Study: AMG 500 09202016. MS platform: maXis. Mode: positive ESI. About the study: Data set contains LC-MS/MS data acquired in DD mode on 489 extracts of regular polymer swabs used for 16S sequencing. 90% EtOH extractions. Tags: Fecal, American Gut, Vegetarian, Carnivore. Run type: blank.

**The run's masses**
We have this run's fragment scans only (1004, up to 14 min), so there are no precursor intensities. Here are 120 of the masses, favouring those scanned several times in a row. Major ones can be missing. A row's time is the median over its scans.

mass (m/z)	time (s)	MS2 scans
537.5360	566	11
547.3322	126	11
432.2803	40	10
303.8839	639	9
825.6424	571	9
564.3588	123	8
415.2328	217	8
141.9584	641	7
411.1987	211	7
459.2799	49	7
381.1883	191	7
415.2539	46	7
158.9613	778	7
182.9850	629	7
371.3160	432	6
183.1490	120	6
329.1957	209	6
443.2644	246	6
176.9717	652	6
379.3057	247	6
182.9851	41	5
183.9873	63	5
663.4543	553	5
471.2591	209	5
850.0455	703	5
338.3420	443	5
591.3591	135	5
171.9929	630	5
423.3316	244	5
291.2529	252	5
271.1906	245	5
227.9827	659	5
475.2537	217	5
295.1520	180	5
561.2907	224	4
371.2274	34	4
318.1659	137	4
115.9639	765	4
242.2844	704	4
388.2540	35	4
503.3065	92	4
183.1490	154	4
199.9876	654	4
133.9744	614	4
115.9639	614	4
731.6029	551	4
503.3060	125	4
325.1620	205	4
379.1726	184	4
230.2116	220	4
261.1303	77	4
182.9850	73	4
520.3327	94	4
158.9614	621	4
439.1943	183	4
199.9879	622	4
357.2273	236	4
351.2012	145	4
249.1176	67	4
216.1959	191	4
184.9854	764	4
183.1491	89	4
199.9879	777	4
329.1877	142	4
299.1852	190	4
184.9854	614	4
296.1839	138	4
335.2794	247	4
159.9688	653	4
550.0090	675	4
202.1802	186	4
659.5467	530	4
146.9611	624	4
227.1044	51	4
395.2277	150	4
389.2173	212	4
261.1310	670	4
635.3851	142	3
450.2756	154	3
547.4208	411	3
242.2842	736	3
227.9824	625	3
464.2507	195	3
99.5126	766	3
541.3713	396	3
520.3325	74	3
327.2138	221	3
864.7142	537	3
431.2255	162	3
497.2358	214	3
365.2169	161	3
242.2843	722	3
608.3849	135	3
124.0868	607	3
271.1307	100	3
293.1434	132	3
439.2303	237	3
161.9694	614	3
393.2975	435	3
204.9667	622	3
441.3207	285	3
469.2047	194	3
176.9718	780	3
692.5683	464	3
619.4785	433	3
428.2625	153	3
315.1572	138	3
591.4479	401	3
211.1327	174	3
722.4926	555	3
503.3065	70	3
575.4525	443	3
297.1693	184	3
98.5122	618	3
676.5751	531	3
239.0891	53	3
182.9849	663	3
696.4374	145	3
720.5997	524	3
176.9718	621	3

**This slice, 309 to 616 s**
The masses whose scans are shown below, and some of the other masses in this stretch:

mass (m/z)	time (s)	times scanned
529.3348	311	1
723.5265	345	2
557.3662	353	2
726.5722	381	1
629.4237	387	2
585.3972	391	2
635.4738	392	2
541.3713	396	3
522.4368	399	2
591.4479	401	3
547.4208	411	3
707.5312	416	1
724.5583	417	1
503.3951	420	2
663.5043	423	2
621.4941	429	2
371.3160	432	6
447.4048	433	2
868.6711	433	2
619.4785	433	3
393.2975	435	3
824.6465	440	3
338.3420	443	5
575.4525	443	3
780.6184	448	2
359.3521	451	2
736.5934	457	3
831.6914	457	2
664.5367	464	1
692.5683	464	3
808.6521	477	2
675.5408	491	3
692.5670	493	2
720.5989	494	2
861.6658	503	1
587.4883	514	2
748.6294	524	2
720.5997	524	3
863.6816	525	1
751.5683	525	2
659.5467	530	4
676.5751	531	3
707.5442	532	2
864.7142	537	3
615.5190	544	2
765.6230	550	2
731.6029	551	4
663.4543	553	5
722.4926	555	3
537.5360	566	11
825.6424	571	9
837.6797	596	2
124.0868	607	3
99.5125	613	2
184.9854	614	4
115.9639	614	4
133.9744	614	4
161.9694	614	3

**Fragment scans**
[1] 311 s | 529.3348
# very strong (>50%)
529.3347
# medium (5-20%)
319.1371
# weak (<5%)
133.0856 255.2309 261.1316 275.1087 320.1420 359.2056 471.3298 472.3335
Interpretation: Fragment formulas: 275.1087 C10H20NaO7+, 255.2309 C16H31O2+, 133.0856 C6H13O3+. C26H50NaO9+; most likely C26H50O9 as [M+Na]+. No structure assigned. (p = 0.98).
Candidates for C26H50O9 [M+Na]+, with the chance of each:
- CCCCCCCCCCCCCC(=O)OCCOCCOCCOCCOCCOCC(=O)O (in silico), p=0.21
- something else, p=0.79

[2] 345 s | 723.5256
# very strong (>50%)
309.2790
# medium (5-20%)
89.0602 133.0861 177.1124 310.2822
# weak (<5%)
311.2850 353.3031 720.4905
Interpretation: Peaks explained: 309.2790 C20H37O2+, 133.0861 C6H13O3+, 89.0602 C4H9O2+. Ion formula C38H75O12+; adduct and structure open. (p = 0.97)

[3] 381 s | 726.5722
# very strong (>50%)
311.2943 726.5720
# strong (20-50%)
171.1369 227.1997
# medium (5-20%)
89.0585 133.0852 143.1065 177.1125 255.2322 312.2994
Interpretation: Assigned product ions: 311.2943 C20H39O2+, 227.1997 C14H27O2+, 171.1369 C10H19O2+, 143.1065 C8H15O2+. C38H80NO11+; most likely C38H76O11 as [M+NH4]+. No structure assigned. (p = 0.96). Class: Fatty Acyls.
Candidates for C38H76O11 [M+NH4]+, with the chance of each:
- CCCCCCCCCCCCCCCCCC(=O)OCCOCCOCCOCCOCCOCCOCCOCCOCCOCC, p=0.49
- CCCCCCCCCCCCOCCOCCOCCOCCOCCOCCOCCOCCOCCOC(=O)CCCCCCC, p=0.10
- CCCCCCCCC=CCCCCCCCCOCCOCCOCCOCCOCCOCCOCCOCCOCCOCCO, p=0.09
- CCCCCCCCCCCC(=O)OCCOCCOCCOCCOCCOCCOCCOCCOCCOCCCCCCCC, p=0.03
- something else, p=0.29

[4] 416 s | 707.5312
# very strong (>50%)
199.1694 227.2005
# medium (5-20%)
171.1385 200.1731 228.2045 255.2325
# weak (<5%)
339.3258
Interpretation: Assigned ions: 227.2005 C14H27O2+, 199.1694 C12H23O2+. Likely CCCCCCCCCCCC(=O)OCCOCCOCCOCCOCCOCCOCCOCCOC(=O)CCCCCCCCC or a close isomer (C38H74O11, [M+H]+). (p = 0.75)

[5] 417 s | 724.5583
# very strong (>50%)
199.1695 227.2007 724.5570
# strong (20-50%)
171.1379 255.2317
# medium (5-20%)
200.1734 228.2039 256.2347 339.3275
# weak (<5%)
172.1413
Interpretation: Comes out with scan 4, and the two masses fit one molecule, C38H74O11, as [M+H]+ there and [M+NH4]+ here. That would make the ion C38H78NO11+.
Candidates for C38H74O11 [M+NH4]+, with the chance of each:
- CCCCCCCCCCCC(=O)OCCOCCOCCOCCOCCOCCOCCOCCOC(=O)CCCCCCCCC, p=0.48
- CCCCCCCCCCCCCC(=O)OCCOCCOCCOCCOCCOCCOCCOCCOC(=O)CCCCCCC (in silico), p=0.06
- something else, p=0.46

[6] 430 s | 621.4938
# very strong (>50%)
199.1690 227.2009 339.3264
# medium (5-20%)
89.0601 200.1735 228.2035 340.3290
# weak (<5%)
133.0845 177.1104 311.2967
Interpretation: Fragment formulas: 339.3264 C22H43O2+, 227.2009 C14H27O2+. C34H69O9+; most likely C34H68O9 as [M+H]+. No structure assigned. (p = 0.97).
Candidates for C34H68O9 [M+H]+, with the chance of each:
- CCCCCCCCCCCCCCCCCCCC(=O)OCCOCCOCCOCCOCCOCCOCCO (in silico), p=0.19
- something else, p=0.81

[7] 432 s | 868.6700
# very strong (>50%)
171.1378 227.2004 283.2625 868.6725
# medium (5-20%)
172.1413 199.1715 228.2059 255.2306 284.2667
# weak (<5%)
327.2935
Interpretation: Fragments: 283.2625 C18H35O2+, 255.2306 C16H31O2+, 227.2004 C14H27O2+, 171.1378 C10H19O2+. C46H94NO13+; most likely C46H90O13 as [M+NH4]+. No structure assigned. (p = 0.94). Class: Glycerolipids.
Candidates for C46H90O13 [M+NH4]+, with the chance of each:
- CCCCCCCCCCCCCCCC(=O)OCCOCCOCCOCCOCCOCCOCCOCCOCCOCCOC(=O)CCCCCCCCC, p=0.43
- CCCCCCCCCCCCCCCCCC(=O)OCCOCCOCCOCCOCCOCCOCCOCCOCCOCCOC(=O)CCCCCCC, p=0.14
- CCCCCCCCCCCCCC(=O)OCCOCCOCCOCCOCCOCCOCCOCCOCCOCCOC(=O)CCCCCCCCCCC (in silico), p=0.07
- something else, p=0.36

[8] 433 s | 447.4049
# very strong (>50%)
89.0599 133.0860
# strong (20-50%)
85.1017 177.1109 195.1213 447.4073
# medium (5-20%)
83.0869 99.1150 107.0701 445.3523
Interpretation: Fragments: 195.1213 C8H19O5+, 85.1017 C6H13+. C26H55O5+; most likely C26H54O5 as [M+H]+. No structure assigned. (p = 0.92).
Candidates for C26H54O5 [M+H]+, with the chance of each:
- 2-[2-[2-(2-octadecoxyethoxy)ethoxy]ethoxy]ethanol, CCCCCCCCCCCCCCCCCCOCCOCCOCCOCCO, p=0.49
- something else, p=0.51

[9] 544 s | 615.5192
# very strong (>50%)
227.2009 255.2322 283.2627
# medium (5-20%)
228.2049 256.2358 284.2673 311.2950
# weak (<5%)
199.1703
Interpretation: Peaks explained: 283.2627 C18H35O2+, 227.2009 C14H27O2+. Ion formula probably C36H71O7+. (p = 0.60).
Candidates for C36H70O7 [M+H]+, with the chance of each:
- CCCCCCCCCCCCCCCC(=O)OCCOCCOCCOCCOC(=O)CCCCCCCCCCC, p=0.43
- something else, p=0.57

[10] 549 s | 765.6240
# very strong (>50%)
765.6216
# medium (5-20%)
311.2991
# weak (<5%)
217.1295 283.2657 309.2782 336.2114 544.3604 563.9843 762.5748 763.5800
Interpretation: Ion formula probably C44H86NaO8+. This ion alone may not settle the call.

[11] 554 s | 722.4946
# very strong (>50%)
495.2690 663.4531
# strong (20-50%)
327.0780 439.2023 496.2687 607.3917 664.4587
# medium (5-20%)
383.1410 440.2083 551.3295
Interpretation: Peaks explained: 663.4531 C42H64O4P+, 439.2023 C26H32O4P+. Ion formula probably C44H69NO5P+. (p = 0.58)

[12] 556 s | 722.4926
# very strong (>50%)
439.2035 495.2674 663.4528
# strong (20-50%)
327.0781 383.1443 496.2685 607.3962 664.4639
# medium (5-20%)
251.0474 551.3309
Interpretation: Ion formula probably C44H69NO5P+. (p = 0.58)

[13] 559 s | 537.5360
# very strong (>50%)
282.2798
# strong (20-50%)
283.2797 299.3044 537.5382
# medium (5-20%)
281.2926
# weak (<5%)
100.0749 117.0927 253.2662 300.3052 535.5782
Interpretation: Tentatively N-[2-(hexadecanoylamino)ethyl]hexadecanamide, CCCCCCCCCCCCCCCC(=O)NCCNC(=O)CCCCCCCCCCCCCCC or a related isomer (C34H68N2O2, [M+H]+). This scan alone may not settle the call. (p = 0.63)

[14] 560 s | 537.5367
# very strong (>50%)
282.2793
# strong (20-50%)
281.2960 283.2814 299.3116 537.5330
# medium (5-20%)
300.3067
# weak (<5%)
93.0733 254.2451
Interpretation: Tentatively N-[2-(hexadecanoylamino)ethyl]hexadecanamide, CCCCCCCCCCCCCCCC(=O)NCCNC(=O)CCCCCCCCCCCCCCC or a related isomer (C34H68N2O2, [M+H]+). (p = 0.63) Class: Fatty Acyls. This scan alone may not settle the call.

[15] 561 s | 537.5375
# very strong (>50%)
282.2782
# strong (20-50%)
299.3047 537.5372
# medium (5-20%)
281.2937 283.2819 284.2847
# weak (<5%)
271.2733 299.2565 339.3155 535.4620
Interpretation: Peaks explained: 299.3047 C18H39N2O+, 282.2782 C18H36NO+, 281.2937 C18H37N2+. Tentatively N-[2-(hexadecanoylamino)ethyl]hexadecanamide, CCCCCCCCCCCCCCCC(=O)NCCNC(=O)CCCCCCCCCCCCCCC or a related isomer (C34H68N2O2, [M+H]+). (p = 0.67) Class: Fatty Acyls.

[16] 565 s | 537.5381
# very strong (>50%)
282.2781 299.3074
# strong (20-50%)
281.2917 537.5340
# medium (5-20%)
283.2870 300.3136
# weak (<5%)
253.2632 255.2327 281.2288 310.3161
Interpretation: Fragments: 282.2781 C18H36NO+, 255.2327 C16H31O2+. Tentatively N-[2-(hexadecanoylamino)ethyl]hexadecanamide, CCCCCCCCCCCCCCCC(=O)NCCNC(=O)CCCCCCCCCCCCCCC or a related isomer (C34H68N2O2, [M+H]+). (p = 0.67)

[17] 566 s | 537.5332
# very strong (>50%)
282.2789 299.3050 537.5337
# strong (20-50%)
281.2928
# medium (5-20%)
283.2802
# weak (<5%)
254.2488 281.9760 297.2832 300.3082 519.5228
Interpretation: Peaks explained: 299.3050 C18H39N2O+, 282.2789 C18H36NO+, 281.2928 C18H37N2+. Tentatively N-[2-(hexadecanoylamino)ethyl]hexadecanamide, CCCCCCCCCCCCCCCC(=O)NCCNC(=O)CCCCCCCCCCCCCCC or a related isomer (C34H68N2O2, [M+H]+). (p = 0.67)

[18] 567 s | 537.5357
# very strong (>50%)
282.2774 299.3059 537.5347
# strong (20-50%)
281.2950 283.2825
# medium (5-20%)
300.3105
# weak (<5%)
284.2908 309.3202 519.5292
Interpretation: Peaks explained: 299.3059 C18H39N2O+, 282.2774 C18H36NO+. Tentatively N-[2-(hexadecanoylamino)ethyl]hexadecanamide, CCCCCCCCCCCCCCCC(=O)NCCNC(=O)CCCCCCCCCCCCCCC or a related isomer (C34H68N2O2, [M+H]+). (p = 0.68) Class: Fatty Acyls.

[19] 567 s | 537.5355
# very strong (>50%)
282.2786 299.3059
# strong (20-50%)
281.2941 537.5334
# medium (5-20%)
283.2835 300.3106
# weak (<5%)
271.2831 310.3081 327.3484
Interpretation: Tentatively N-[2-(hexadecanoylamino)ethyl]hexadecanamide, CCCCCCCCCCCCCCCC(=O)NCCNC(=O)CCCCCCCCCCCCCCC or a related isomer (C34H68N2O2, [M+H]+). (p = 0.68)

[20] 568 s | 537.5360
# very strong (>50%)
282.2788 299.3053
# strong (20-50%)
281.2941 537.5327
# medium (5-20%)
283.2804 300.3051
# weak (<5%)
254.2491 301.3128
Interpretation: Peaks explained: 299.3053 C18H39N2O+, 282.2788 C18H36NO+, 281.2941 C18H37N2+. Tentatively N-[2-(hexadecanoylamino)ethyl]hexadecanamide, CCCCCCCCCCCCCCCC(=O)NCCNC(=O)CCCCCCCCCCCCCCC or a related isomer (C34H68N2O2, [M+H]+). (p = 0.67)

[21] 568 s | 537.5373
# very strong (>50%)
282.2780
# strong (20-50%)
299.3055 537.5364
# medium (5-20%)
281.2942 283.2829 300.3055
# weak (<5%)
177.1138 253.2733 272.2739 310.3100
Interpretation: Assigned ions: 299.3055 C18H39N2O+, 282.2780 C18H36NO+, 281.2942 C18H37N2+. Tentatively N-[2-(hexadecanoylamino)ethyl]hexadecanamide, CCCCCCCCCCCCCCCC(=O)NCCNC(=O)CCCCCCCCCCCCCCC or a related isomer (C34H68N2O2, [M+H]+). (p = 0.68)

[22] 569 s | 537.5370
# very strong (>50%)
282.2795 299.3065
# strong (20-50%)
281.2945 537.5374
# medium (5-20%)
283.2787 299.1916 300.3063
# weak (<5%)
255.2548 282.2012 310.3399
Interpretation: Assigned ions: 299.3065 C18H39N2O+, 282.2795 C18H36NO+. Tentatively N-[2-(hexadecanoylamino)ethyl]hexadecanamide, CCCCCCCCCCCCCCCC(=O)NCCNC(=O)CCCCCCCCCCCCCCC or a related isomer (C34H68N2O2, [M+H]+). (p = 0.67) Class: Fatty Acyls.

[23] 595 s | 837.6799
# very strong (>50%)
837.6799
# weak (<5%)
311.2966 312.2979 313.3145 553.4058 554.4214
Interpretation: Ion formula probably C48H94NaO9+. This ion alone may not settle the call.

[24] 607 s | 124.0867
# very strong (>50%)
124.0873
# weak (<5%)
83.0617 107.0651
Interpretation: Ion formula C6H10N3+; adduct and structure open. This scan alone may not settle the call.

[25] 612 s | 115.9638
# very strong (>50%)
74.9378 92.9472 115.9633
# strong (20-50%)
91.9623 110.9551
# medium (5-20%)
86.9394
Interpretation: Likely inorganic or metal-containing ion. This scan alone may not settle the call. (p = 0.78)

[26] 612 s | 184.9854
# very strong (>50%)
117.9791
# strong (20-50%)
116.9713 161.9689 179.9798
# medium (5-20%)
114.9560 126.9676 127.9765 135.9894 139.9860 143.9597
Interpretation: Likely inorganic or metal-containing ion. (p = 0.80)

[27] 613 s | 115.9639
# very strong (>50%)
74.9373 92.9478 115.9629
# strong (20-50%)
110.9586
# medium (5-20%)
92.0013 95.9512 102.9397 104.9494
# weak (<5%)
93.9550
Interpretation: Likely inorganic or metal-containing ion. (p = 0.80)

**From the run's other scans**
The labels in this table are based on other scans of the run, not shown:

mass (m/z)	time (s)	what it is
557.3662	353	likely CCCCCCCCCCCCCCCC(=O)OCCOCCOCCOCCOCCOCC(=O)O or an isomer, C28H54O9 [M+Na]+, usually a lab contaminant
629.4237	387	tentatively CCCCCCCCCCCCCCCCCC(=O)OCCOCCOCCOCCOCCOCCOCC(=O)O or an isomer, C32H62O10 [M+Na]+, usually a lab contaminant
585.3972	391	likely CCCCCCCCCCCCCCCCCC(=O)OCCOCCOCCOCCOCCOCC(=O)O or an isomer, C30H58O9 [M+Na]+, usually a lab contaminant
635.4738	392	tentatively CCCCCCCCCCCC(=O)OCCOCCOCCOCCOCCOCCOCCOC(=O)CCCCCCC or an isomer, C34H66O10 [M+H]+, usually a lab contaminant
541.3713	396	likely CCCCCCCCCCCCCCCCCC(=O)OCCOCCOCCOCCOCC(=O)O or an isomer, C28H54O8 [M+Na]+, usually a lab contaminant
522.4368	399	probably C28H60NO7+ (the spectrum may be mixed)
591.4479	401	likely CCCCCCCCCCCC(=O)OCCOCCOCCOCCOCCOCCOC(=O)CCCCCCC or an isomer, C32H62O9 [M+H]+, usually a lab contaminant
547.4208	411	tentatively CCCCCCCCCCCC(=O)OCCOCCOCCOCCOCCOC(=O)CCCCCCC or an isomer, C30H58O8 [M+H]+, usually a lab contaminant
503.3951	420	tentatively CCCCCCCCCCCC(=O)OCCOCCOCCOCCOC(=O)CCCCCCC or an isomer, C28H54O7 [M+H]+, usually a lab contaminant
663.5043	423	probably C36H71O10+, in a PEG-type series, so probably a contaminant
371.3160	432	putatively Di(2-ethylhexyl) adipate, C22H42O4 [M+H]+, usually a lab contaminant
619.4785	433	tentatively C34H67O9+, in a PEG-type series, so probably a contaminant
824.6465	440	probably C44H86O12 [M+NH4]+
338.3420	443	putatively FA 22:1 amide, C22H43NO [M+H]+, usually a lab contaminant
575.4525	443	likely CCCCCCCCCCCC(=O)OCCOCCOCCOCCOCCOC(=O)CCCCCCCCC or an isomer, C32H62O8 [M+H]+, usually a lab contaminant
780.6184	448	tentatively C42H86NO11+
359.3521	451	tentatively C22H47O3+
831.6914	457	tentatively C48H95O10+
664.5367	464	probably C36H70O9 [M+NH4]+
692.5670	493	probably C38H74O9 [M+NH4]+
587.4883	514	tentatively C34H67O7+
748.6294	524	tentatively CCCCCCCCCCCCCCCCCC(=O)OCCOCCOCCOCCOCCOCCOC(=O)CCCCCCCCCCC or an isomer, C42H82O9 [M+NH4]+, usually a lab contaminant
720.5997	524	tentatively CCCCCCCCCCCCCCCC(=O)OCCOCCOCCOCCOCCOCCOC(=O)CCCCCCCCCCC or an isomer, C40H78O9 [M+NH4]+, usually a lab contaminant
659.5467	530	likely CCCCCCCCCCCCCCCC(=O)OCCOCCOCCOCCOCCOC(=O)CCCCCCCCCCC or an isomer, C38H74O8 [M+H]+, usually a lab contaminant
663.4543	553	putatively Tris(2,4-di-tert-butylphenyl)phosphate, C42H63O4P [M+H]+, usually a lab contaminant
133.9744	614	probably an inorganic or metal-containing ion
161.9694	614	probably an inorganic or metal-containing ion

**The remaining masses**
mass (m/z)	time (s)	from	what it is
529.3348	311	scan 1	probably C26H50O9 [M+Na]+
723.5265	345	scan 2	C38H75O12+
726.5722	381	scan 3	probably C38H76O11 [M+NH4]+
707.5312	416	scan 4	likely CCCCCCCCCCCC(=O)OCCOCCOCCOCCOCCOCCOCCOCCOC(=O)CCCCCCCCC or an isomer, C38H74O11 [M+H]+, usually a lab contaminant
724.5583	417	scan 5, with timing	probably [M+NH4]+ of the molecule that gives 707.5312 (C38H74O11), usually a lab contaminant
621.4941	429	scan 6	probably C34H68O9 [M+H]+
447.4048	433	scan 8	probably C26H54O5 [M+H]+
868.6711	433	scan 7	probably C46H90O13 [M+NH4]+
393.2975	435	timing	probably [M+Na]+ of the molecule that gives 371.3160 (putatively Di(2-ethylhexyl) adipate), usually a lab contaminant
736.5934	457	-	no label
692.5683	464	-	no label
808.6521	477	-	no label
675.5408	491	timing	probably [M+H]+ of the molecule that gives 692.5670 (C38H74O9)
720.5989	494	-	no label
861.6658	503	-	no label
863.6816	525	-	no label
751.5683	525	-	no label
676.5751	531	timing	probably [M+NH4]+ of the molecule that gives 659.5467 (C38H74O8), usually a lab contaminant
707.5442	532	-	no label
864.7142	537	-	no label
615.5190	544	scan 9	tentatively C36H71O7+
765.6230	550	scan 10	tentatively C44H86NaO8+
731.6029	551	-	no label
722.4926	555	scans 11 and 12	tentatively C44H69NO5P+
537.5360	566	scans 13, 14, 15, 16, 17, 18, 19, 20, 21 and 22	tentatively N-[2-(hexadecanoylamino)ethyl]hexadecanamide or an isomer, C34H68N2O2 [M+H]+, usually a lab contaminant
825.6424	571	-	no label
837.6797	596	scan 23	tentatively C48H94NaO9+
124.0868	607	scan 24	probably C6H10N3+
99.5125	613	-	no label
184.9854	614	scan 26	probably an inorganic or metal-containing ion
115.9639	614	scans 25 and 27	probably an inorganic or metal-containing ion

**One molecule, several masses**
- At 416 s, 2 masses probably come from one molecule, likely CCCCCCCCCCCC(=O)OCCOCCOCCOCCOCCOCCOCCOCCOC(=O)CCCCCCCCC or an isomer (C38H74O11), usually a lab contaminant: 707.5312 [M+H]+ and 724.5583 [M+NH4]+.
- At 432 s, 2 masses probably come from one molecule, putatively Di(2-ethylhexyl) adipate (C22H42O4), usually a lab contaminant: 371.3160 [M+H]+ and 393.2975 [M+Na]+.
- At 493 s, 2 masses probably come from one molecule, C38H74O9: 692.5670 [M+NH4]+ and 675.5408 [M+H]+.
- At 530 s, 2 masses probably come from one molecule, likely CCCCCCCCCCCCCCCC(=O)OCCOCCOCCOCCOCCOC(=O)CCCCCCCCCCC or an isomer (C38H74O8), usually a lab contaminant: 659.5467 [M+H]+ and 676.5751 [M+NH4]+.